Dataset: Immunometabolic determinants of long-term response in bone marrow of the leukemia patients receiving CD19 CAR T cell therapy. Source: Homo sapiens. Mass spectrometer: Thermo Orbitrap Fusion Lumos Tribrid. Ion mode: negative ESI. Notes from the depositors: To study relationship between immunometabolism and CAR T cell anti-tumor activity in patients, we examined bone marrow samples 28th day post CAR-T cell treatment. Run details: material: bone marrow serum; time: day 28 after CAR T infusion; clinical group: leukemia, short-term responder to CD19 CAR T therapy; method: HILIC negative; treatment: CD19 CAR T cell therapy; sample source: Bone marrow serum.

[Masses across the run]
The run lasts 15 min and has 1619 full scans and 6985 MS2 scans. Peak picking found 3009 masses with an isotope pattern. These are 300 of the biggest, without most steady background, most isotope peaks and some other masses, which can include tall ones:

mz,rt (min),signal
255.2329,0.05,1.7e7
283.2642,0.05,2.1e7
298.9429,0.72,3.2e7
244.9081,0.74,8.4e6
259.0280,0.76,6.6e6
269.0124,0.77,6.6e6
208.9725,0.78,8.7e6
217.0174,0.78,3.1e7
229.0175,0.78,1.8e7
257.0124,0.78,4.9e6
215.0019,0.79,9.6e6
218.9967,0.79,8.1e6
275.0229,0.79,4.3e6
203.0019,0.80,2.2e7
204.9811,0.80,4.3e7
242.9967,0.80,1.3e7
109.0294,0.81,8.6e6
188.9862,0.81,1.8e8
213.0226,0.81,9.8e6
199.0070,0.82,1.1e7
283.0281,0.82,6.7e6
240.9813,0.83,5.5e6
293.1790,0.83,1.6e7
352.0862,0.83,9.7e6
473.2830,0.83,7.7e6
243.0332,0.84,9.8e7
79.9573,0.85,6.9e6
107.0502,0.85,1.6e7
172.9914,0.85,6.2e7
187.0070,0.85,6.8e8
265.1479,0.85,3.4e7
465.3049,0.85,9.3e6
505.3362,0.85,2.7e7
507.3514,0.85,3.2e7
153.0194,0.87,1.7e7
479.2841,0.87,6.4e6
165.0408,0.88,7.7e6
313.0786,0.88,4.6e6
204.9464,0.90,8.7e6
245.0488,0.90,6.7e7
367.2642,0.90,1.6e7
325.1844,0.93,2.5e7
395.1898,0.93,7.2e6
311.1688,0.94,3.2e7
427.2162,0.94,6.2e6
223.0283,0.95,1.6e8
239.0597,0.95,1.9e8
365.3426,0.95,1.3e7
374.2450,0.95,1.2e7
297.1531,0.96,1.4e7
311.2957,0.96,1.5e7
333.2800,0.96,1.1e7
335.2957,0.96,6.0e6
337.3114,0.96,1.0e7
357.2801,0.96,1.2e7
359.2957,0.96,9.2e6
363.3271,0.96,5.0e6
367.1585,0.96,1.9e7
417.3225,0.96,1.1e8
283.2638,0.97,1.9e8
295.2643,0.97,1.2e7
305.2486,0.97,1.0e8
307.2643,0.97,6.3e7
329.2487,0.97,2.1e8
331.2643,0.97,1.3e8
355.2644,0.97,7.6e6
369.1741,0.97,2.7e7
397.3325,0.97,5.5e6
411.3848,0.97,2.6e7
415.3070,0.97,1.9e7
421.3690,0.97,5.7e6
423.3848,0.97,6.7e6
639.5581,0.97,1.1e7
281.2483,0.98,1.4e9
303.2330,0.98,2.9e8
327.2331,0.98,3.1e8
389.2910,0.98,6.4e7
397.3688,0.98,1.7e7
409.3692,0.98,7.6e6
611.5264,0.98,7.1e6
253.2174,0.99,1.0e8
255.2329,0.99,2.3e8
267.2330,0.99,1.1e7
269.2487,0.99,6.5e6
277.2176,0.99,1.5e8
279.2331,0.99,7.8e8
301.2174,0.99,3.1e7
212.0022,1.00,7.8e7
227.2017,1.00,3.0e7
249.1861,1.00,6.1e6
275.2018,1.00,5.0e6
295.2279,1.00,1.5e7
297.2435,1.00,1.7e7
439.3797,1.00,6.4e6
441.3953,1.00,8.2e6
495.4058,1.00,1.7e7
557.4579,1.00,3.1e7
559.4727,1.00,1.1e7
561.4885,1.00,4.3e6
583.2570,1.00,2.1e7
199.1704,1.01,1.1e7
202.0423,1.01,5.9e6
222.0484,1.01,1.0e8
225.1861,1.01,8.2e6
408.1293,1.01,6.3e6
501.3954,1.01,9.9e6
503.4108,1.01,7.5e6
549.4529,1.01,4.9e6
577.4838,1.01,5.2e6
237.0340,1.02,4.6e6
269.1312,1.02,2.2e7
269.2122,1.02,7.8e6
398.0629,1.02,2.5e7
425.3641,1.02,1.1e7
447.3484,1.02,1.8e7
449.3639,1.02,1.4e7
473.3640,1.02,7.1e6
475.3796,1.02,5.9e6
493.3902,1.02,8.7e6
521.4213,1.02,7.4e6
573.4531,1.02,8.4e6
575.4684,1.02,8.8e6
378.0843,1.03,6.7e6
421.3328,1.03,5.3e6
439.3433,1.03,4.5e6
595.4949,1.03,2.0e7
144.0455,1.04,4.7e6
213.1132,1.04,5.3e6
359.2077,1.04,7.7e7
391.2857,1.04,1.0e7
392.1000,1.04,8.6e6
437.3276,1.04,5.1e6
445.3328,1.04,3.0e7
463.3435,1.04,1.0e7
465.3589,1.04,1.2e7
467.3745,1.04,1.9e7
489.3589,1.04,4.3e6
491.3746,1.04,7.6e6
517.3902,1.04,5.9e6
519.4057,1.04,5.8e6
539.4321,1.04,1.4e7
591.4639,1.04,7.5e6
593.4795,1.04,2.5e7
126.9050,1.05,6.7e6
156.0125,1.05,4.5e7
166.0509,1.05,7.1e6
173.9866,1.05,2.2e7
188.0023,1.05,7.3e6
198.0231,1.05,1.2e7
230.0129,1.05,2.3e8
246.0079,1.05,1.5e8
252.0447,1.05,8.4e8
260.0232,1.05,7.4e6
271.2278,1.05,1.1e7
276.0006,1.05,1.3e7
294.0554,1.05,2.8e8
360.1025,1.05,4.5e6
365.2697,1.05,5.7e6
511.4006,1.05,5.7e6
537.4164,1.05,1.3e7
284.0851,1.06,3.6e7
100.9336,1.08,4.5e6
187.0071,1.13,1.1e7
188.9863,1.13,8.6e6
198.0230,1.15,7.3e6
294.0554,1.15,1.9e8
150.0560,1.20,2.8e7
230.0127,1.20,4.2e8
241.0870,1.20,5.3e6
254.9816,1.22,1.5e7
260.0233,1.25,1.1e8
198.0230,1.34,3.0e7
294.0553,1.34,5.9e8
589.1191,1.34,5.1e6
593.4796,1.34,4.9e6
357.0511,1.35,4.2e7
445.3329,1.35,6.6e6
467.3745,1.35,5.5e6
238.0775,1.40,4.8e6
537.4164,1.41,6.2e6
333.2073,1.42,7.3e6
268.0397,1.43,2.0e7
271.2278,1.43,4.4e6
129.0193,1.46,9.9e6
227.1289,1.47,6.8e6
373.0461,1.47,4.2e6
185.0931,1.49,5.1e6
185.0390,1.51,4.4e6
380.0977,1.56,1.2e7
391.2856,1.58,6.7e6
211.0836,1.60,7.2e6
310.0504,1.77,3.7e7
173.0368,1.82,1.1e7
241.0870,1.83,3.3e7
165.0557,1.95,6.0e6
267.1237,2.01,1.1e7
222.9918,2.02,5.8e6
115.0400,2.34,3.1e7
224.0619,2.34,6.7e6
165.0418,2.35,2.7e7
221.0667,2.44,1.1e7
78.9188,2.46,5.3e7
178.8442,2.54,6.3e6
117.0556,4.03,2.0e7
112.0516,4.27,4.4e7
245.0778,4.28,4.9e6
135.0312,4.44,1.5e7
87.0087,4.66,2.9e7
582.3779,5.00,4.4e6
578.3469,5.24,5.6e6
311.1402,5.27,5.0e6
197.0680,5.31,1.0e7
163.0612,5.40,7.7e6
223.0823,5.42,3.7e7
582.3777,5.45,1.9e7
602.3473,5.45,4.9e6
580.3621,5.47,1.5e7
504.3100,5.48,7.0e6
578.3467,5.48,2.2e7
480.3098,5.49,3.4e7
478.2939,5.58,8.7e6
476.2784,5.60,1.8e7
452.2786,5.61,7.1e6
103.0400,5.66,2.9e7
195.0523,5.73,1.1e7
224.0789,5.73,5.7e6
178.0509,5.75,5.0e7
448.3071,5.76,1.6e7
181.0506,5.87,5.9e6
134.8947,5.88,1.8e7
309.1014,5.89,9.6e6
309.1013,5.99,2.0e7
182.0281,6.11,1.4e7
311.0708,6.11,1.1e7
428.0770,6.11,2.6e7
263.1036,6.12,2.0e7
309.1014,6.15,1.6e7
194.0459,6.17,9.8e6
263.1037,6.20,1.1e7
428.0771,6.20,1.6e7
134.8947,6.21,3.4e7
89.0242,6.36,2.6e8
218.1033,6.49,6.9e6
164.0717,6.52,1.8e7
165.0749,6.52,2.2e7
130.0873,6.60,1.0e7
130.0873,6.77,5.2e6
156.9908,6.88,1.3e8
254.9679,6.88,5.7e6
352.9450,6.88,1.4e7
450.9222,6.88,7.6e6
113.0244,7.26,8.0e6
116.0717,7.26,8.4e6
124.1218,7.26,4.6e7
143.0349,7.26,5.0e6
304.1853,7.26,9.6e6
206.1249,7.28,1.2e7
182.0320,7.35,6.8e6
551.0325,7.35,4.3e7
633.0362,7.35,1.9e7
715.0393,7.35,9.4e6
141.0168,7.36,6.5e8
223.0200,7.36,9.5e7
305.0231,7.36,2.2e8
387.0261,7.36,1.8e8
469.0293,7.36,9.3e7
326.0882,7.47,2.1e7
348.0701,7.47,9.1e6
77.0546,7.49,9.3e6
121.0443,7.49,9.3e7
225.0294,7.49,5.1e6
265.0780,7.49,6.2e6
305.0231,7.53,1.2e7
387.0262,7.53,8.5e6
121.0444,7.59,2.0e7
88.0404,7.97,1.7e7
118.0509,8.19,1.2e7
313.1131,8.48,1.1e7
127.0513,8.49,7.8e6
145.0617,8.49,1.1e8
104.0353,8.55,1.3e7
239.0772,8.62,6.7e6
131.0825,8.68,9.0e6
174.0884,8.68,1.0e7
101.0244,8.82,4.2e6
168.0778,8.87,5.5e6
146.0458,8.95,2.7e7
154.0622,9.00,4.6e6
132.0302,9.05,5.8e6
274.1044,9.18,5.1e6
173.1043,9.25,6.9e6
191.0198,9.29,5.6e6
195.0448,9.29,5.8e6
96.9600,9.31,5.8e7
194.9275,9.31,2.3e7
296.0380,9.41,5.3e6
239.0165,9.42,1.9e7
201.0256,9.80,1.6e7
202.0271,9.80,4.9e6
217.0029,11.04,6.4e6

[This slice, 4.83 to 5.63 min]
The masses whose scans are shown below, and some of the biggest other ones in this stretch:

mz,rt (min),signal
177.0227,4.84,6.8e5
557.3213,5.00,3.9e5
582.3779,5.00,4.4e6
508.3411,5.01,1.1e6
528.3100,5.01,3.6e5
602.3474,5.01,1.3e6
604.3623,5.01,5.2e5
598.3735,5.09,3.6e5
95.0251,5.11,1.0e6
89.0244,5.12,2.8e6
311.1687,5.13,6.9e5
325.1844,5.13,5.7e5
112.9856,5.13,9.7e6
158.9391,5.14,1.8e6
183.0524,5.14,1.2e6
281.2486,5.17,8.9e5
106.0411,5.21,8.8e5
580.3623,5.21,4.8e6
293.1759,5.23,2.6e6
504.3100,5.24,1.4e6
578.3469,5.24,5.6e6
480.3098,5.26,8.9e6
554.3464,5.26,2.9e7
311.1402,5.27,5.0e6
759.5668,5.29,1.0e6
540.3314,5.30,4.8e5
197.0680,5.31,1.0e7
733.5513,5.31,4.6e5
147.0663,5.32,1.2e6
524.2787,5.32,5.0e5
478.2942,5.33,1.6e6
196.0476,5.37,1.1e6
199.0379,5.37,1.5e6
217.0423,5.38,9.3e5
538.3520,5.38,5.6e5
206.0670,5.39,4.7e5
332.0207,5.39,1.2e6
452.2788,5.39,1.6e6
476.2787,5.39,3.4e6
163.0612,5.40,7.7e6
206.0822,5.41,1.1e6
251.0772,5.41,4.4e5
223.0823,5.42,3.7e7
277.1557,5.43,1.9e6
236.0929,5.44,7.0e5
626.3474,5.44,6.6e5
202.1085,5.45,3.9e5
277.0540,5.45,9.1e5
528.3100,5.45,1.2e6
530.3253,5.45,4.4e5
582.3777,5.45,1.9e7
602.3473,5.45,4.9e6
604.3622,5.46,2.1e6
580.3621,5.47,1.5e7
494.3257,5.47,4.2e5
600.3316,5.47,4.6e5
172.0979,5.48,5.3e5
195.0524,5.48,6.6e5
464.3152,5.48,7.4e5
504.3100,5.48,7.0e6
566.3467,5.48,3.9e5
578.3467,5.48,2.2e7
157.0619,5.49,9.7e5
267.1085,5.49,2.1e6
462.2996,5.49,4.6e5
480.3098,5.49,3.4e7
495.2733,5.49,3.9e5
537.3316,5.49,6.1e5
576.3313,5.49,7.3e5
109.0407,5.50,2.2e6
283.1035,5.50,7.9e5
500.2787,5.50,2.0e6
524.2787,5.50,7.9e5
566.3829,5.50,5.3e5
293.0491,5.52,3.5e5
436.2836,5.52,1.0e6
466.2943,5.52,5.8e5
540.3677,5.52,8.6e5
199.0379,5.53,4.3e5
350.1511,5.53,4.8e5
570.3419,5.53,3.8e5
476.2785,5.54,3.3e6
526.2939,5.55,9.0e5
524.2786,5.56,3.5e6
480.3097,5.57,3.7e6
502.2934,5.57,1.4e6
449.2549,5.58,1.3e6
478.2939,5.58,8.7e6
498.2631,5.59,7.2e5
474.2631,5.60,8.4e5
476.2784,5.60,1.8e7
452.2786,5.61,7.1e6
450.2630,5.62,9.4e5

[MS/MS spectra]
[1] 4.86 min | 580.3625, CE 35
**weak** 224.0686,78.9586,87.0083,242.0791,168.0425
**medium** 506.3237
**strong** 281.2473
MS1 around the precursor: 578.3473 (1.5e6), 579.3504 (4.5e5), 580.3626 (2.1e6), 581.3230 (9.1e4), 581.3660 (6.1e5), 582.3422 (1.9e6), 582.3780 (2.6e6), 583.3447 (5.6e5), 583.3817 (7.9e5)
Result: Ion formula C28H55NO9P-; adduct and structure open. Class: Glycerophospholipids.
Peak formulas, by exact mass: 224.0686 C7H15NO5P-; 281.2473 C18H33O2-; 506.3237 C25H49NO7P- loss of C3H6O2

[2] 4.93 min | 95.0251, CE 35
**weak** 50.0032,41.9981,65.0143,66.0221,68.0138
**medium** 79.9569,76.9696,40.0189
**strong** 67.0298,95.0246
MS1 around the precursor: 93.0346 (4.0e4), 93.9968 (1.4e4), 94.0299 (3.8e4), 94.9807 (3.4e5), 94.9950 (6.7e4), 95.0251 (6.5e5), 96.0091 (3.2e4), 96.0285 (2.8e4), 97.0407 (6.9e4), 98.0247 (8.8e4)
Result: Likely formula C4H4N2O ([M-H]-, ion C4H3N2O-).
Peak formulas, by exact mass: 40.0189 C2H2N- loss of C2HNO; 50.0032 C3N- loss of CH3NO; 67.0298 C3H3N2- loss of CO; 95.0246 precursor
Candidates for C4H4N2O [M-H]-, with the chance of each: 1H-imidazole-5-carbaldehyde, O=Cc1cnc[nH]1 24%; 2-Hydroxypyrazine, O=c1cncc[nH]1 3%; something else 73%

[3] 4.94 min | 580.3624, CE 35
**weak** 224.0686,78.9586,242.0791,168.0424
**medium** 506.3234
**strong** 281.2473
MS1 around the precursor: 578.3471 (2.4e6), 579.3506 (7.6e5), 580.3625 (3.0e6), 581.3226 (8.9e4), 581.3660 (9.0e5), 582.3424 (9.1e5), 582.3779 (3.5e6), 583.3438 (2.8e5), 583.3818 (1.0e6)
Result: Ion formula C28H55NO9P-; adduct and structure open. Class: Glycerophospholipids.
Peak formulas, by exact mass: 224.0686 C7H15NO5P-; 281.2473 C18H33O2-; 506.3234 C25H49NO7P- loss of C3H6O2

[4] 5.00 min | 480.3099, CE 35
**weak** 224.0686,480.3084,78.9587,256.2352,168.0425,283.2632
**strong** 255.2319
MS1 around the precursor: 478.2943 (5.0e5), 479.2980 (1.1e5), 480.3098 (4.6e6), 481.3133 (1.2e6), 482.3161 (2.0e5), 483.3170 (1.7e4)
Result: Ion formula C23H47NO7P-; adduct and structure open. Class: Glycerophospholipids.
Peak formulas, by exact mass: 78.9587 O3P-; 224.0686 C7H15NO5P-; 255.2319 C16H31O2-; 480.3084 precursor

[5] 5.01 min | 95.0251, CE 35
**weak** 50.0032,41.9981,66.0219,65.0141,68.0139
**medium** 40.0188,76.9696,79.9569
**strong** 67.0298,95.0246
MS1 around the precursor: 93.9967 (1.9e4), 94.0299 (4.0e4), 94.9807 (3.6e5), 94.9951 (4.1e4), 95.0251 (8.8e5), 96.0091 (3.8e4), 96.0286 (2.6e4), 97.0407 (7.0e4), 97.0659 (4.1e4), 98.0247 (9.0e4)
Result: Likely formula C4H4N2O ([M-H]-, ion C4H3N2O-).
Peak formulas, by exact mass: 40.0188 C2H2N- loss of C2HNO; 50.0032 C3N- loss of CH3NO; 67.0298 C3H3N2- loss of CO; 95.0246 precursor
Candidates for C4H4N2O [M-H]-, with the chance of each: 1H-imidazole-5-carbaldehyde, O=Cc1cnc[nH]1 24%; 2-Hydroxypyrazine, O=c1cncc[nH]1 3%; something else 73%

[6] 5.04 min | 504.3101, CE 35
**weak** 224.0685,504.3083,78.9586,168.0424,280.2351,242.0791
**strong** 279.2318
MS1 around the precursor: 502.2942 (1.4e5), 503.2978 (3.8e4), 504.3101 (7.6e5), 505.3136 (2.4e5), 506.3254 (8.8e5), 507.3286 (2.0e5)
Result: Likely formula C25H48NO7P ([M-H]-, ion C25H47NO7P-). Class: Glycerophospholipids.
Peak formulas, by exact mass: 78.9586 O3P-; 224.0685 C7H15NO5P-; 279.2318 C18H31O2-; 504.3083 precursor
Candidates for C25H48NO7P [M-H]-, with the chance of each: CCCCCC=CCC=CCCCCCCCC(=O)OCC(O)COP(=O)(O)OCCN(C)C (in silico) 13%; CCCCCC=CCC=CCCCCCCCC(=O)OC(CO)COP(=O)(O)OCCN(C)C 13%; something else 74%

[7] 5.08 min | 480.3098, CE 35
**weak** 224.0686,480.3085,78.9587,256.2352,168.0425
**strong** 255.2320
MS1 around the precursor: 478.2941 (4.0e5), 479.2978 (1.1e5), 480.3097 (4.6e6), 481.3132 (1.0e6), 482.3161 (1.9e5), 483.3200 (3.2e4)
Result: Ion formula C23H47NO7P-; adduct and structure open. Class: Glycerophospholipids.
Peak formulas, by exact mass: 78.9587 O3P-; 224.0686 C7H15NO5P-; 255.2320 C16H31O2-; 480.3085 precursor

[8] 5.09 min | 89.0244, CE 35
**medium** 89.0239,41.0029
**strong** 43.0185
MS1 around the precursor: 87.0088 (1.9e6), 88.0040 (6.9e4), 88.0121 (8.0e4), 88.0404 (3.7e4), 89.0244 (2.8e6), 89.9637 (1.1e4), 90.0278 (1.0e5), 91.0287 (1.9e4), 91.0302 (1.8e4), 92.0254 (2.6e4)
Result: Ion formula C3H5O3-; adduct and structure open. May be an in-source fragment.
Peak formulas, by exact mass: 41.0029 C2HO- loss of CH4O2; 43.0185 C2H3O- loss of CH2O2; 89.0239 precursor

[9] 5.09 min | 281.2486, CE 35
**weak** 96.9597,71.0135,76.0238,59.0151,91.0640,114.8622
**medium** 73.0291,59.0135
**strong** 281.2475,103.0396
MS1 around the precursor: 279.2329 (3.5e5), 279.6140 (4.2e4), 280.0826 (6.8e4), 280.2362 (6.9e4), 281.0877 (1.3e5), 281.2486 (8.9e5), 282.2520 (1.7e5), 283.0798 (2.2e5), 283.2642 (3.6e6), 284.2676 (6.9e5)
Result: Ion formula probably C18H33O2-. A better scan would help confirm this.

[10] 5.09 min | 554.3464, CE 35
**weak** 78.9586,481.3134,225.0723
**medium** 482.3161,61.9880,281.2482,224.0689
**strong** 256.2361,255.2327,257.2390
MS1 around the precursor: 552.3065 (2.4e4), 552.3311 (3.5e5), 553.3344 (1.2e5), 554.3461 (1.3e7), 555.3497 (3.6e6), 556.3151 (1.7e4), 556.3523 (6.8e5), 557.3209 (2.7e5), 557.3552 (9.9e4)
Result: Ion formula C26H53NO9P-; adduct and structure open.

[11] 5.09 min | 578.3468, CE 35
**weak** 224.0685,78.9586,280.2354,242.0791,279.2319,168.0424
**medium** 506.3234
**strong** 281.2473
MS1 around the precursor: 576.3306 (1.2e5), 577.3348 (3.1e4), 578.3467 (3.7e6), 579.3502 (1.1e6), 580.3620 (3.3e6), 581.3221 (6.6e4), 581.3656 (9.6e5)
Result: Ion formula C28H53NO9P-; adduct and structure open. Class: Glycerophospholipids.
Peak formulas, by exact mass: 224.0685 C7H15NO5P-; 281.2473 C18H33O2-; 506.3234 C25H49NO7P- loss of C3H4O2

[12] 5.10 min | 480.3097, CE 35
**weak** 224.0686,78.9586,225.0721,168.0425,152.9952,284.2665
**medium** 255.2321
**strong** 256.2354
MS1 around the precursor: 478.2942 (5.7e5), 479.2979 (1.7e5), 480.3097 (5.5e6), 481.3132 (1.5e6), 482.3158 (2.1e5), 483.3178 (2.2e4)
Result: Ion formula C23H47NO7P-; adduct and structure open. Some main peaks are unassigned, so the spectrum may be mixed.

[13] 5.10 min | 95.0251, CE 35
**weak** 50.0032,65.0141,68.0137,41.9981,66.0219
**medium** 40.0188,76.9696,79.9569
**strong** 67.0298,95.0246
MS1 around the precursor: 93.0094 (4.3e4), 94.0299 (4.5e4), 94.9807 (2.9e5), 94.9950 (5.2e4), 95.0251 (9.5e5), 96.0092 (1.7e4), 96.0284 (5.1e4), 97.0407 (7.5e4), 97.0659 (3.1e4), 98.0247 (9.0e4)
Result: Likely formula C4H4N2O ([M-H]-, ion C4H3N2O-).
Peak formulas, by exact mass: 40.0188 C2H2N- loss of C2HNO; 50.0032 C3N- loss of CH3NO; 67.0298 C3H3N2- loss of CO; 95.0246 precursor
Candidates for C4H4N2O [M-H]-, with the chance of each: 1H-imidazole-5-carbaldehyde, O=Cc1cnc[nH]1 24%; 2-Hydroxypyrazine, O=c1cncc[nH]1 3%; something else 73%

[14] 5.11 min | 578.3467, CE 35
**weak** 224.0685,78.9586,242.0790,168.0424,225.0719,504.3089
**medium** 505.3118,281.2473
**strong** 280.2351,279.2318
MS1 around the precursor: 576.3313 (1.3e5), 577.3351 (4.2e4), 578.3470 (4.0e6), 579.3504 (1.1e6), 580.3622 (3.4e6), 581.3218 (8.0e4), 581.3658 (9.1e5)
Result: Ion formula probably C28H53NO9P-.

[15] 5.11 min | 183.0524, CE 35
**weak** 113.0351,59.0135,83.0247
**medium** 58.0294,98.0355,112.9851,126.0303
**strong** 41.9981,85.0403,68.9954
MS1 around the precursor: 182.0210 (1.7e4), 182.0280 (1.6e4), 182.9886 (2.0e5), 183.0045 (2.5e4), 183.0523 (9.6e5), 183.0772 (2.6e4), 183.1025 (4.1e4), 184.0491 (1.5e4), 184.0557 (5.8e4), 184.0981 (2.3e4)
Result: Likely formula C6H8N4O3 ([M-H]-, ion C6H7N4O3-).
Peak formulas, by exact mass: 41.9981 CNO-; 58.0294 C2H4NO-; 59.0135 C2H3O2-; 83.0247 C3H3N2O-; 85.0403 C3H5N2O- loss of C3H2N2O2; 98.0355 C3H4N3O- loss of C3H3NO2; 113.0351 C4H5N2O2- loss of C2H2N2O; 126.0303 C4H4N3O2- loss of C2H3NO

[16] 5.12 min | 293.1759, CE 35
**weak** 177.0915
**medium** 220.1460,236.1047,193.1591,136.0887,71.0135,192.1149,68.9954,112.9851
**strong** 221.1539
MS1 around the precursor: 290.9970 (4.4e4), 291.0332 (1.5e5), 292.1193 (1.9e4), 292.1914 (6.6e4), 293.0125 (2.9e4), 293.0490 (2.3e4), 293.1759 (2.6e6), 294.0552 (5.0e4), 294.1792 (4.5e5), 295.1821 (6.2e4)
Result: Likely CC(C)(C)C1=CC(O)(CCC(=O)O)C=C(C(C)(C)C)C1=O or a close isomer (C17H26O4, [M-H]-). Class: Prenol lipids.
Peak formulas, by exact mass: 71.0135 C3H3O2-; 136.0887 C9H12O-•; 177.0915 C11H13O2-; 192.1149 C12H16O2-•; 193.1591 C13H21O-; 220.1460 C14H20O2-•; 221.1539 C14H21O2- loss of C3H4O2; 236.1047 C13H16O4-•
Candidates for C17H26O4 [M-H]-, with the chance of each: CC(C)(C)C1=CC(O)(CCC(=O)O)C=C(C(C)(C)C)C1=O 48%; something else 52%

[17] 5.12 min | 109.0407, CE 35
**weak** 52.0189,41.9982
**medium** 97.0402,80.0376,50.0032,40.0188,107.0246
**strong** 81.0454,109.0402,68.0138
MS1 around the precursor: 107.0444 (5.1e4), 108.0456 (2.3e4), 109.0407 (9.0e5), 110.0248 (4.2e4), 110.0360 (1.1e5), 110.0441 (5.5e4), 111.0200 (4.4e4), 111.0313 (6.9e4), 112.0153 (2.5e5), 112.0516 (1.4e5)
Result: Tentatively Imidazole-4-acetaldehyde, O=CCc1c[nH]cn1 (C5H6N2O, [M-H]-). Class: Azoles.
Peak formulas, by exact mass: 40.0188 C2H2N- loss of C3H3NO; 41.9982 CNO- loss of C4H5N; 50.0032 C3N- loss of C2H5NO; 52.0189 C3H2N- loss of C2H3NO; 68.0138 C3H2NO- loss of C2H3N; 80.0376 C4H4N2-•; 81.0454 C4H5N2- loss of CO; 109.0402 precursor
Candidates for C5H6N2O [M-H]-, with the chance of each: Imidazole-4-acetaldehyde, O=CCc1c[nH]cn1 56%; 2-methyl-1H-imidazole-5-carbaldehyde, Cc1ncc(C=O)[nH]1 7%; 2-(1H-imidazol-2-yl)ethenol, OC=Cc1ncc[nH]1 3%; something else 34%

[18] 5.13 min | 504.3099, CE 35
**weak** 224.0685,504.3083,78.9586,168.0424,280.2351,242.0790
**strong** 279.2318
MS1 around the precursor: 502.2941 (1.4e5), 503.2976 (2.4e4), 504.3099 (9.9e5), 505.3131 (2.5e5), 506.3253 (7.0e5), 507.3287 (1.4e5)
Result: Likely formula C25H48NO7P ([M-H]-, ion C25H47NO7P-). Class: Glycerophospholipids.
Peak formulas, by exact mass: 78.9586 O3P-; 224.0685 C7H15NO5P-; 279.2318 C18H31O2-; 504.3083 precursor
Candidates for C25H48NO7P [M-H]-, with the chance of each: CCCCCC=CCC=CCCCCCCCC(=O)OCC(O)COP(=O)(O)OCCN(C)C (in silico) 13%; CCCCCC=CCC=CCCCCCCCC(=O)OC(CO)COP(=O)(O)OCCN(C)C 13%; something else 74%

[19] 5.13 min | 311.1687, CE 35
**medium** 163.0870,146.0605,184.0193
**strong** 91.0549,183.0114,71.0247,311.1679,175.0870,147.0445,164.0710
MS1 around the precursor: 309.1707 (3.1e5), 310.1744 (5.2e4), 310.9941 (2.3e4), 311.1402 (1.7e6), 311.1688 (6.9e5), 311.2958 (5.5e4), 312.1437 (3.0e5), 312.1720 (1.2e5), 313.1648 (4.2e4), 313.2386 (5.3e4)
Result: Likely formula C17H28O3S ([M-H]-, ion C17H27O3S-). Class: Benzene and substituted derivatives. A better scan would help confirm this. The spectrum may be mixed.
Peak formulas, by exact mass: 91.0549 C7H7-; 147.0445 C9H7O2-; 183.0114 C8H7O3S-; 184.0193 C8H8O3S-•; 311.1679 precursor
Candidates for C17H28O3S [M-H]-, with the chance of each: 4-undecan-3-ylbenzenesulfonic acid, CCCCCCCCC(CC)c1ccc(S(=O)(=O)O)cc1 12%; 4-undecan-6-ylbenzenesulfonic acid, CCCCCC(CCCCC)c1ccc(S(=O)(=O)O)cc1 10%; C11-LAS, CCCCCCC(CCCC)c1ccc(S(=O)(=O)O)cc1 6%; 4-undecan-2-ylbenzenesulfonic acid, CCCCCCCCCC(C)c1ccc(S(=O)(=O)O)cc1 6%; something else 66%

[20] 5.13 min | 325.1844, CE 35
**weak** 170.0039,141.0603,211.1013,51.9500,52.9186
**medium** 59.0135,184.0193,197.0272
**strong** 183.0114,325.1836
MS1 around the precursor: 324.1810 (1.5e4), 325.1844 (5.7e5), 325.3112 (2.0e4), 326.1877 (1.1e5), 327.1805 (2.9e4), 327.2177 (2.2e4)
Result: Tentatively 4-dodecan-6-ylbenzenesulfonic acid, CCCCCCC(CCCCC)c1ccc(S(=O)(=O)O)cc1 or a related isomer (C18H30O3S, [M-H]-). Class: Benzene and substituted derivatives.
Peak formulas, by exact mass: 59.0135 C2H3O2-; 183.0114 C8H7O3S-; 184.0193 C8H8O3S-•; 197.0272 C9H9O3S-; 325.1836 precursor

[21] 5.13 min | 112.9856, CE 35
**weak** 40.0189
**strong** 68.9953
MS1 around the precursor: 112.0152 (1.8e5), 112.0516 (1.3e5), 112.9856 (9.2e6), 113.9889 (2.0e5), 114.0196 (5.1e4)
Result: Tentatively Trifluoroacetic acid, O=C(O)C(F)(F)F or a related isomer (C2HF3O2, [M-H]-). Class: Carboxylic acids and derivatives.
Peak formulas, by exact mass: 68.9953 CF3- loss of CO2
Candidates for C2HF3O2 [M-H]-, with the chance of each: Trifluoroacetic acid, O=C(O)C(F)(F)F 49%; something else 51%

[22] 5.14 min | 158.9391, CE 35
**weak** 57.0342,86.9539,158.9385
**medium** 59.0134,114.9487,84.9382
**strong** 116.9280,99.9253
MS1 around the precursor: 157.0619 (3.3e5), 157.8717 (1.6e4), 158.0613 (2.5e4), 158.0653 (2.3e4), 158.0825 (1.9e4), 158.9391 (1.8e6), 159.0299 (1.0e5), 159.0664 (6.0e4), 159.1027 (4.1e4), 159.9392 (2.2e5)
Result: Likely inorganic or metal-containing ion.

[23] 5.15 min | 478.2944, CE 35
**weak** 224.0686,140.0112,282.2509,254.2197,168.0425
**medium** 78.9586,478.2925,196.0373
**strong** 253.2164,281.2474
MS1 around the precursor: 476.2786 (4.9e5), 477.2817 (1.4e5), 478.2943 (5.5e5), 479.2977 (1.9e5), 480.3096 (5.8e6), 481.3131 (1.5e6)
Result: lysophosphatidylethanolamine; LPE 18:1; C23H46NO7P; [M-H]-.
Peak formulas, by exact mass: 78.9586 O3P-; 140.0112 C2H7NO4P-; 196.0373 C5H11NO5P-; 224.0686 C7H15NO5P-; 253.2164 C16H29O2-; 281.2474 C18H33O2-; 478.2925 precursor

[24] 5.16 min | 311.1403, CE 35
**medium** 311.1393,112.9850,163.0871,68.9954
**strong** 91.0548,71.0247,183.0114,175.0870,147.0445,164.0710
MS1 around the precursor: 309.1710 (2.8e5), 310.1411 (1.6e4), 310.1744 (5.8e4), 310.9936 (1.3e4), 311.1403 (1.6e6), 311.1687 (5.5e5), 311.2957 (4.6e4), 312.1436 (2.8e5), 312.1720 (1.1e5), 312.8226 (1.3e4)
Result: [M-H]- of C18H20N2O3: Phe-Phe, NC(Cc1ccccc1)C(=O)NC(Cc1ccccc1)C(=O)O, or an isomer much like it. Class: Carboxylic acids and derivatives.
Peak formulas, by exact mass: 71.0247 C2H3N2O-; 91.0548 C7H7-; 147.0445 C9H7O2-; 163.0871 C9H11N2O-; 164.0710 C9H10NO2-; 175.0870 C10H11N2O-; 311.1393 precursor
Candidates for C18H20N2O3 [M-H]-, with the chance of each: Phe-Phe, NC(Cc1ccccc1)C(=O)NC(Cc1ccccc1)C(=O)O 47%; something else 53%

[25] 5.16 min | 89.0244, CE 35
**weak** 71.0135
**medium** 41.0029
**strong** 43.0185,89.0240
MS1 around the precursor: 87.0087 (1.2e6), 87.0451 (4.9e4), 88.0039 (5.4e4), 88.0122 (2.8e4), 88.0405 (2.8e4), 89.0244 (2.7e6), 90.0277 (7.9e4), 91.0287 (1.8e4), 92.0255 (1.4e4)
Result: Ion formula C3H5O3-; adduct and structure open. May be an in-source fragment.
Peak formulas, by exact mass: 41.0029 C2HO- loss of CH4O2; 43.0185 C2H3O- loss of CH2O2; 89.0240 precursor

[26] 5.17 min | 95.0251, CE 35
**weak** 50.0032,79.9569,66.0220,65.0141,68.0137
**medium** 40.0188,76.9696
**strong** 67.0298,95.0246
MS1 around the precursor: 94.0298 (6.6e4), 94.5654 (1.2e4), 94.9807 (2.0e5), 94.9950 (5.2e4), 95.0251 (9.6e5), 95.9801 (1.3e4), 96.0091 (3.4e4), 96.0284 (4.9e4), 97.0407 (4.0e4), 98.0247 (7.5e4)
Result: Likely formula C4H4N2O ([M-H]-, ion C4H3N2O-).
Peak formulas, by exact mass: 40.0188 C2H2N- loss of C2HNO; 50.0032 C3N- loss of CH3NO; 67.0298 C3H3N2- loss of CO; 95.0246 precursor
Candidates for C4H4N2O [M-H]-, with the chance of each: 1H-imidazole-5-carbaldehyde, O=Cc1cnc[nH]1 24%; 2-Hydroxypyrazine, O=c1cncc[nH]1 3%; something else 73%

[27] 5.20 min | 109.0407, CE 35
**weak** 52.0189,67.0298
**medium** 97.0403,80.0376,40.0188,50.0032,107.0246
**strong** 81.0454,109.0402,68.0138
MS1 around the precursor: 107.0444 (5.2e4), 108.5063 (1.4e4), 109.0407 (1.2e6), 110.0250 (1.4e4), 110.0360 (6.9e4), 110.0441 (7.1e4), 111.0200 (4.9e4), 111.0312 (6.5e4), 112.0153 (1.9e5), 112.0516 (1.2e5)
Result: Ion formula C5H5N2O-; adduct and structure open. Class: Azoles.
Peak formulas, by exact mass: 40.0188 C2H2N- loss of C3H3NO; 50.0032 C3N- loss of C2H5NO; 68.0138 C3H2NO- loss of C2H3N; 80.0376 C4H4N2-•; 81.0454 C4H5N2- loss of CO; 109.0402 precursor

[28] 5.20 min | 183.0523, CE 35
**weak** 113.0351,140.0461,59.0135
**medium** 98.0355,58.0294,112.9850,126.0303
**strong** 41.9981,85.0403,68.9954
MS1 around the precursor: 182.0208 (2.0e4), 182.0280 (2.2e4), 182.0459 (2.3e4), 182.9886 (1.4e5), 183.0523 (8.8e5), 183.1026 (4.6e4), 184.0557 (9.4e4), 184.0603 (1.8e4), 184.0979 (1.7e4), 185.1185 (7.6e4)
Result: Likely formula C6H8N4O3 ([M-H]-, ion C6H7N4O3-).
Peak formulas, by exact mass: 41.9981 CNO-; 58.0294 C2H4NO-; 59.0135 C2H3O2-; 85.0403 C3H5N2O- loss of C3H2N2O2; 98.0355 C3H4N3O- loss of C3H3NO2; 113.0351 C4H5N2O2- loss of C2H2N2O; 126.0303 C4H4N3O2- loss of C2H3NO; 140.0461 C5H6N3O2- loss of HNCO

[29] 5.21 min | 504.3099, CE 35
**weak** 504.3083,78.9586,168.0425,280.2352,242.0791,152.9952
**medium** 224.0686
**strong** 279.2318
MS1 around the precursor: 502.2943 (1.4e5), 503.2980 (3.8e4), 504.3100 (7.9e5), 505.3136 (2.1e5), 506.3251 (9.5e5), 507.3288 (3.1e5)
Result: Likely formula C25H48NO7P ([M-H]-, ion C25H47NO7P-). Class: Glycerophospholipids.
Peak formulas, by exact mass: 78.9586 O3P-; 224.0686 C7H15NO5P-; 279.2318 C18H31O2-; 504.3083 precursor
Candidates for C25H48NO7P [M-H]-, with the chance of each: CCCCCC=CCC=CCCCCCCCC(=O)OCC(O)COP(=O)(O)OCCN(C)C (in silico) 13%; CCCCCC=CCC=CCCCCCCCC(=O)OC(CO)COP(=O)(O)OCCN(C)C 13%; something else 74%

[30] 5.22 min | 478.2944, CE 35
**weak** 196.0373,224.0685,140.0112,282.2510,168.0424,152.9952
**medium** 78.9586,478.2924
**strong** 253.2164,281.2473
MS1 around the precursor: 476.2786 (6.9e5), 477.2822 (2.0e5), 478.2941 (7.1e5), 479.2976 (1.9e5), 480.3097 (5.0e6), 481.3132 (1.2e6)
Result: Level 3: LPE 18:1 | C23H46NO7P | [M-H]-.
Peak formulas, by exact mass: 78.9586 O3P-; 196.0373 C5H11NO5P-; 224.0685 C7H15NO5P-; 253.2164 C16H29O2-; 281.2473 C18H33O2-; 478.2924 precursor

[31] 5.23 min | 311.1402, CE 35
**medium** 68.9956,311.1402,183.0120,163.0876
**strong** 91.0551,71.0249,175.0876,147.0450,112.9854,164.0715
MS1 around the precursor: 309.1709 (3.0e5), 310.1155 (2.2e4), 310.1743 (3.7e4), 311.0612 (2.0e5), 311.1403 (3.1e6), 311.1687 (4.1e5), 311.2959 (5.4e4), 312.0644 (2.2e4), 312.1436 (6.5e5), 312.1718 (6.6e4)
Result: [M-H]- of C18H20N2O3: Phe-Phe, NC(Cc1ccccc1)C(=O)NC(Cc1ccccc1)C(=O)O, or an isomer much like it. Class: Carboxylic acids and derivatives.
Peak formulas, by exact mass: 71.0249 C2H3N2O-; 91.0551 C7H7-; 147.0450 C9H7O2-; 163.0876 C9H11N2O-; 164.0715 C9H10NO2-; 175.0876 C10H11N2O-; 311.1402 precursor
Candidates for C18H20N2O3 [M-H]-, with the chance of each: Phe-Phe, NC(Cc1ccccc1)C(=O)NC(Cc1ccccc1)C(=O)O 47%; something else 53%

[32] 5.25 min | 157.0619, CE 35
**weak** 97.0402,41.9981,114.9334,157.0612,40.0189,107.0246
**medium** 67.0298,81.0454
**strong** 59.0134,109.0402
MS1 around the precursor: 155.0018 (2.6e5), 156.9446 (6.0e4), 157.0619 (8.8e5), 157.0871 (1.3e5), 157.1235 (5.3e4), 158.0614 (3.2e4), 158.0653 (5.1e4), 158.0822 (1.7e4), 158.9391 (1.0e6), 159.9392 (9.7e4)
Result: Likely formula C6H10N2O3 ([M-H]-, ion C6H9N2O3-). Class: Azoles.
Peak formulas, by exact mass: 40.0189 C2H2N-; 41.9981 CNO-; 59.0134 C2H3O2- loss of C4H6N2O; 67.0298 C3H3N2- loss of C3H6O3; 81.0454 C4H5N2- loss of C2H4O3; 97.0402 C4H5N2O- loss of C2H4O2; 107.0246 C5H3N2O-; 109.0402 C5H5N2O- loss of CH4O2; 157.0612 precursor
Candidates for C6H10N2O3 [M-H]-, with the chance of each: 1-(1H-imidazol-4-yl)propane-1,2,3-triol, OCC(O)C(O)c1c[nH]cn1 48%; 1-(1H-pyrazol-4-yl)propane-1,2,3-triol, OCC(O)C(O)c1cn[nH]c1 4%; something else 48%

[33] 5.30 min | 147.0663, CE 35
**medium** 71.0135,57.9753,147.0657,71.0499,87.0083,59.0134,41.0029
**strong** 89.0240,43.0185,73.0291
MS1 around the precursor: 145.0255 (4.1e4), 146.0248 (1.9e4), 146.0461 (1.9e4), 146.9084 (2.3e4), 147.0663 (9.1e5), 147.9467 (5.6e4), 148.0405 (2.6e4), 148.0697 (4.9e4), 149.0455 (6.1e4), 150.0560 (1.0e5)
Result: Ion formula C6H11O4-; adduct and structure open.
Peak formulas, by exact mass: 41.0029 C2HO-; 43.0185 C2H3O-; 59.0134 C2H3O2- loss of C4H8O2; 71.0135 C3H3O2- loss of C3H8O2; 71.0499 C4H7O- loss of C2H4O3; 73.0291 C3H5O2- loss of C3H6O2; 87.0083 C3H3O3- loss of C3H8O; 89.0240 C3H5O3- loss of C3H6O; 147.0657 precursor

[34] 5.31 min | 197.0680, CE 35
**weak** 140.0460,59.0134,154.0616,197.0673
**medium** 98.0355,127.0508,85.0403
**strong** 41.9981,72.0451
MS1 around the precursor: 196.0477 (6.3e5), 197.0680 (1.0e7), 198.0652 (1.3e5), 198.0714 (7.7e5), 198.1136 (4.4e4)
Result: [M-H]- of 5-Acetylamino-6-amino-3-methyluracil (C7H10N4O3); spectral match. CC(=O)Nc1c(N)[nH]c(=O)n(C)c1=O Stereochemistry is not determined. (Organonitrogen compounds).
Peak formulas, by exact mass: 41.9981 CNO- cyanate; 72.0451 C3H6NO-; 85.0403 C3H5N2O-; 98.0355 C3H4N3O- loss of C4H5NO2; 127.0508 C5H7N2O2- loss of C2H2N2O; 140.0460 C5H6N3O2- from *c1c(N)[nH]c(=O)n(C)c1=O; 154.0616 C6H8N3O2- loss of HNCO; 197.0673 precursor

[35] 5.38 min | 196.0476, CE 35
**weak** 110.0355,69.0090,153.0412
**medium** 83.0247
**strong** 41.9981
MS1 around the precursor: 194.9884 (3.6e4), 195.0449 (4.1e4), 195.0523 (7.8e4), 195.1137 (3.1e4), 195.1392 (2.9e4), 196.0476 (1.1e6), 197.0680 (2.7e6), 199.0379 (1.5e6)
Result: Ion formula probably C6H6N5O3-.
Peak formulas, by exact mass: 41.9981 CNO-; 83.0247 C3H3N2O-

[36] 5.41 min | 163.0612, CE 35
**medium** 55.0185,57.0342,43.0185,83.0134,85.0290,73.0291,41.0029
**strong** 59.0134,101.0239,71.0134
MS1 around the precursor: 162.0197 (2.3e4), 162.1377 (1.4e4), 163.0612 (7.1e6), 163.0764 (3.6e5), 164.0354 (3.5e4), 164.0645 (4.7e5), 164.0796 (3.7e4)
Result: Ion formula C6H11O5-; adduct and structure open. Class: Organooxygen compounds.
Peak formulas, by exact mass: 41.0029 C2HO-; 43.0185 C2H3O-; 55.0185 C3H3O-; 57.0342 C3H5O-; 59.0134 C2H3O2-; 71.0134 C3H3O2- loss of C3H8O3; 73.0291 C3H5O2- loss of C3H6O3; 83.0134 C4H3O2-; 85.0290 C4H5O2- loss of C2H6O3; 101.0239 C4H5O3- loss of C2H6O2

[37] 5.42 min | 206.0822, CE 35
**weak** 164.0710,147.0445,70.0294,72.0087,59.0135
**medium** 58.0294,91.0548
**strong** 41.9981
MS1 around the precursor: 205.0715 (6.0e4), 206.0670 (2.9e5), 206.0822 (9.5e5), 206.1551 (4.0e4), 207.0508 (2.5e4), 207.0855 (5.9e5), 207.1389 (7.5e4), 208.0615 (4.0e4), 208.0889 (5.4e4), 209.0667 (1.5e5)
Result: [M-H]- of N-acetylphenylalanine (C11H13NO3); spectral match. CC(=O)NC(Cc1ccccc1)C(=O)O. Belongs to Carboxylic acids and derivatives.
Peak formulas, by exact mass: 41.9981 CNO- cyanate; 58.0294 C2H4NO-; 70.0294 C3H4NO-; 72.0087 C2H2NO2-; 91.0548 C7H7- from *Cc1ccccc1; 147.0445 C9H7O2- from *C(Cc1ccccc1)C(=O)O

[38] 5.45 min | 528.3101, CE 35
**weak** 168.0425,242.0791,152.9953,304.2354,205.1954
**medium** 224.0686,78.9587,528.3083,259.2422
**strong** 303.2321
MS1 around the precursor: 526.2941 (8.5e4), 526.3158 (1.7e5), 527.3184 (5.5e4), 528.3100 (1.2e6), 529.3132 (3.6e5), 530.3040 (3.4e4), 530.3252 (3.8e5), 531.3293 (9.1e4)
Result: Ion formula C27H47NO7P-; adduct and structure open. Class: Glycerophospholipids.
Peak formulas, by exact mass: 78.9587 O3P-; 152.9953 C3H6O5P-; 168.0425 C4H11NO4P-; 224.0686 C7H15NO5P-; 242.0791 C7H17NO6P-; 259.2422 C19H31-; 303.2321 C20H31O2-; 528.3083 precursor

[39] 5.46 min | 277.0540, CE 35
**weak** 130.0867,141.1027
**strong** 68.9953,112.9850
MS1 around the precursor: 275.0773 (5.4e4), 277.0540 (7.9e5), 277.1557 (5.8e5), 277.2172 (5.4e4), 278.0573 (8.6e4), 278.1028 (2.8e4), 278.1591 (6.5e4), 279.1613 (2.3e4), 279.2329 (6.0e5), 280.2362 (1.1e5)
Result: Appears at about the same time as scan 36, and the two masses fit one molecule, C6H12O5, as [M-H]- there and [M+CF3COO]- here. That would make the ion C8H12F3O7-.
Peak formulas, by exact mass: 68.9953 CF3-; 112.9850 C2F3O2-

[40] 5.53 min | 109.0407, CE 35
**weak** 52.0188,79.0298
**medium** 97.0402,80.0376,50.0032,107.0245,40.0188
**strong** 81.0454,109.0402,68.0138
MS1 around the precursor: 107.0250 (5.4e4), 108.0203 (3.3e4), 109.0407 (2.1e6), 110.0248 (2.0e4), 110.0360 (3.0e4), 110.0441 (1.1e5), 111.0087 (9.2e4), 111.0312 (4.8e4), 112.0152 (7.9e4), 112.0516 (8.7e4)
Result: Ion formula C5H5N2O-; adduct and structure open. Class: Azoles.
Peak formulas, by exact mass: 40.0188 C2H2N- loss of C3H3NO; 50.0032 C3N- loss of C2H5NO; 52.0188 C3H2N- loss of C2H3NO; 68.0138 C3H2NO- loss of C2H3N; 79.0298 C4H3N2- loss of CH2O; 80.0376 C4H4N2-•; 81.0454 C4H5N2- loss of CO; 109.0402 precursor

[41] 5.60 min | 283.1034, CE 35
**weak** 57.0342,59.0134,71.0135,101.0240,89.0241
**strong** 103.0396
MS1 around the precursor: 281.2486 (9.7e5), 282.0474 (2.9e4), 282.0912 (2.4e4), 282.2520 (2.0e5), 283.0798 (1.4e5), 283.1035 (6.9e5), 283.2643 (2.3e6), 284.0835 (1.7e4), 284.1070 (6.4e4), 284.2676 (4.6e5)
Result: Ion formula C10H19O9-; adduct and structure open.
Peak formulas, by exact mass: 57.0342 C3H5O-; 59.0134 C2H3O2-; 71.0135 C3H3O2-; 103.0396 C4H7O3-

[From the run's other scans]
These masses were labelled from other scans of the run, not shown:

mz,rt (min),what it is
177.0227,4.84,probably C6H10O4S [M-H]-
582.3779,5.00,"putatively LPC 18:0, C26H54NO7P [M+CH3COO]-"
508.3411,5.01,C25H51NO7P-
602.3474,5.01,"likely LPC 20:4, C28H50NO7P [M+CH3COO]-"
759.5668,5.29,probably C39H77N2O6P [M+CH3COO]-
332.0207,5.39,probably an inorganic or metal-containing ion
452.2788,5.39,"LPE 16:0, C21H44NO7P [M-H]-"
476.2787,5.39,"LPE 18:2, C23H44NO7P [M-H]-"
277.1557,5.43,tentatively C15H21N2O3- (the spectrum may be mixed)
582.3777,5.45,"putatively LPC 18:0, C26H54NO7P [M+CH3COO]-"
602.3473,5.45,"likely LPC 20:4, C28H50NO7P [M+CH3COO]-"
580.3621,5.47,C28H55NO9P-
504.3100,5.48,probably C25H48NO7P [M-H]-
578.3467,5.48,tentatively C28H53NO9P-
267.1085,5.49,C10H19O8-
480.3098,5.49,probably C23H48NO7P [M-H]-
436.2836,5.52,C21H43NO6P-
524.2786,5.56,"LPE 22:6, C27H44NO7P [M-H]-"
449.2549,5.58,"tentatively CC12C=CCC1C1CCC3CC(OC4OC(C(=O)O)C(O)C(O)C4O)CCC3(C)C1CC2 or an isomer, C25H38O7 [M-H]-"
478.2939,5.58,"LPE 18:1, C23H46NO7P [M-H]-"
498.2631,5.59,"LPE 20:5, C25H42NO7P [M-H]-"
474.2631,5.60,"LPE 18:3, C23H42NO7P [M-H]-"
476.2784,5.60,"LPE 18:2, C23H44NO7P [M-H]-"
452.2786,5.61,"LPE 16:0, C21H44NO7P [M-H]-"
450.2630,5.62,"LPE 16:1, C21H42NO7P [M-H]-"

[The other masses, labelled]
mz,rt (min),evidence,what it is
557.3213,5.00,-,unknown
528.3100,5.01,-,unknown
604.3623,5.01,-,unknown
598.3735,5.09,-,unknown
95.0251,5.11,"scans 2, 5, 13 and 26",probably C4H4N2O [M-H]-
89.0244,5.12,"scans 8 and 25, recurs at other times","C3H5O3- (perhaps background, or a peak's tail)"
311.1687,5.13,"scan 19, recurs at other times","probably C17H28O3S [M-H]- (the spectrum may be mixed) (perhaps background, or a peak's tail)"
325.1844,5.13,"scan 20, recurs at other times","tentatively 4-dodecan-6-ylbenzenesulfonic acid or an isomer, C18H30O3S [M-H]-, usually a lab contaminant (perhaps background, or a peak's tail)"
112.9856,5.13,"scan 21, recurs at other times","tentatively Trifluoroacetic acid or an isomer, C2HF3O2 [M-H]-, usually a lab contaminant (perhaps background, or a peak's tail)"
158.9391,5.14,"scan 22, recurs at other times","probably an inorganic or metal-containing ion (perhaps background, or a peak's tail)"
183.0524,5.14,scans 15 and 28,probably C6H8N4O3 [M-H]-
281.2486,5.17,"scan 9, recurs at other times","tentatively C18H33O2- (perhaps background, or a peak's tail)"
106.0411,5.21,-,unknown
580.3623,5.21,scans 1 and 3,C28H55NO9P-
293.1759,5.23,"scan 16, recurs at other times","likely CC(C)(C)C1=CC(O)(CCC(=O)O)C=C(C(C)(C)C)C1=O or an isomer, C17H26O4 [M-H]-, usually a lab contaminant (perhaps background, or a peak's tail)"
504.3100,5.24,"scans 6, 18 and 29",probably C25H48NO7P [M-H]-
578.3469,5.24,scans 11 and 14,C28H53NO9P-
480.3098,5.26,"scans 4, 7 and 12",C23H47NO7P-
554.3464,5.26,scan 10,probably C26H53NO9P-
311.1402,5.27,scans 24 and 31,"Phe-Phe or an isomer, C18H20N2O3 [M-H]-"
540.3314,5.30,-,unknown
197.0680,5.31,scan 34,"putatively 5-Acetylamino-6-amino-3-methyluracil, C7H10N4O3 [M-H]-"
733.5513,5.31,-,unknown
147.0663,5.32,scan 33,C6H11O4-
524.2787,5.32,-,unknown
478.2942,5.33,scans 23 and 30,"LPE 18:1, C23H46NO7P [M-H]-"
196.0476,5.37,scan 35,tentatively C6H6N5O3-
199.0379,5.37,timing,probably [M+Cl]- of the molecule that gives 277.0540 (C6H12O5)
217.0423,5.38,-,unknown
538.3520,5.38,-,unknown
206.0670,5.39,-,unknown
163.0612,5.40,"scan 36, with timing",probably [M-H]- of the molecule that gives 277.0540 (C6H12O5)
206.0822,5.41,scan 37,"putatively N-acetylphenylalanine, C11H13NO3 [M-H]-"
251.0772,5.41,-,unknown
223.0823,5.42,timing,probably [M+CH3COO]- of the molecule that gives 277.0540 (C6H12O5)
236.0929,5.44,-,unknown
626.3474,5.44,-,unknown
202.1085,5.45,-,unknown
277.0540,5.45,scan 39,probably C6H12O5 [M+CF3COO]-
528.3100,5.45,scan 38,C27H47NO7P-
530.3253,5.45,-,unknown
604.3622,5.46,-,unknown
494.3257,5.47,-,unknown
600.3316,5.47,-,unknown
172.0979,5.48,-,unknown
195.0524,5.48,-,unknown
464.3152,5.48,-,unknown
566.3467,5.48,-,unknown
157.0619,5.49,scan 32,probably C6H10N2O3 [M-H]-
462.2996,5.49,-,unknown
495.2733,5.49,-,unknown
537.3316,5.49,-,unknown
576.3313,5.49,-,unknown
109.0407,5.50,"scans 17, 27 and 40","tentatively Imidazole-4-acetaldehyde, C5H6N2O [M-H]-"
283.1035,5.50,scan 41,C10H19O9-
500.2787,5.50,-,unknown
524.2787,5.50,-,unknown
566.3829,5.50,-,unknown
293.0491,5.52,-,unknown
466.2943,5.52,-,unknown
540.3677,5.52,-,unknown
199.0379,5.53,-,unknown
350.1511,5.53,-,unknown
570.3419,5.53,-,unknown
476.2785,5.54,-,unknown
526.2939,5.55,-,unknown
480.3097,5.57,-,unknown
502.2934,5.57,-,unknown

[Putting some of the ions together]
- At 5.45 min, 4 masses probably come from one molecule, C6H12O5: 277.0540 [M+CF3COO]-, 163.0612 [M-H]-, 223.0823 [M+CH3COO]- and 199.0379 [M+Cl]-.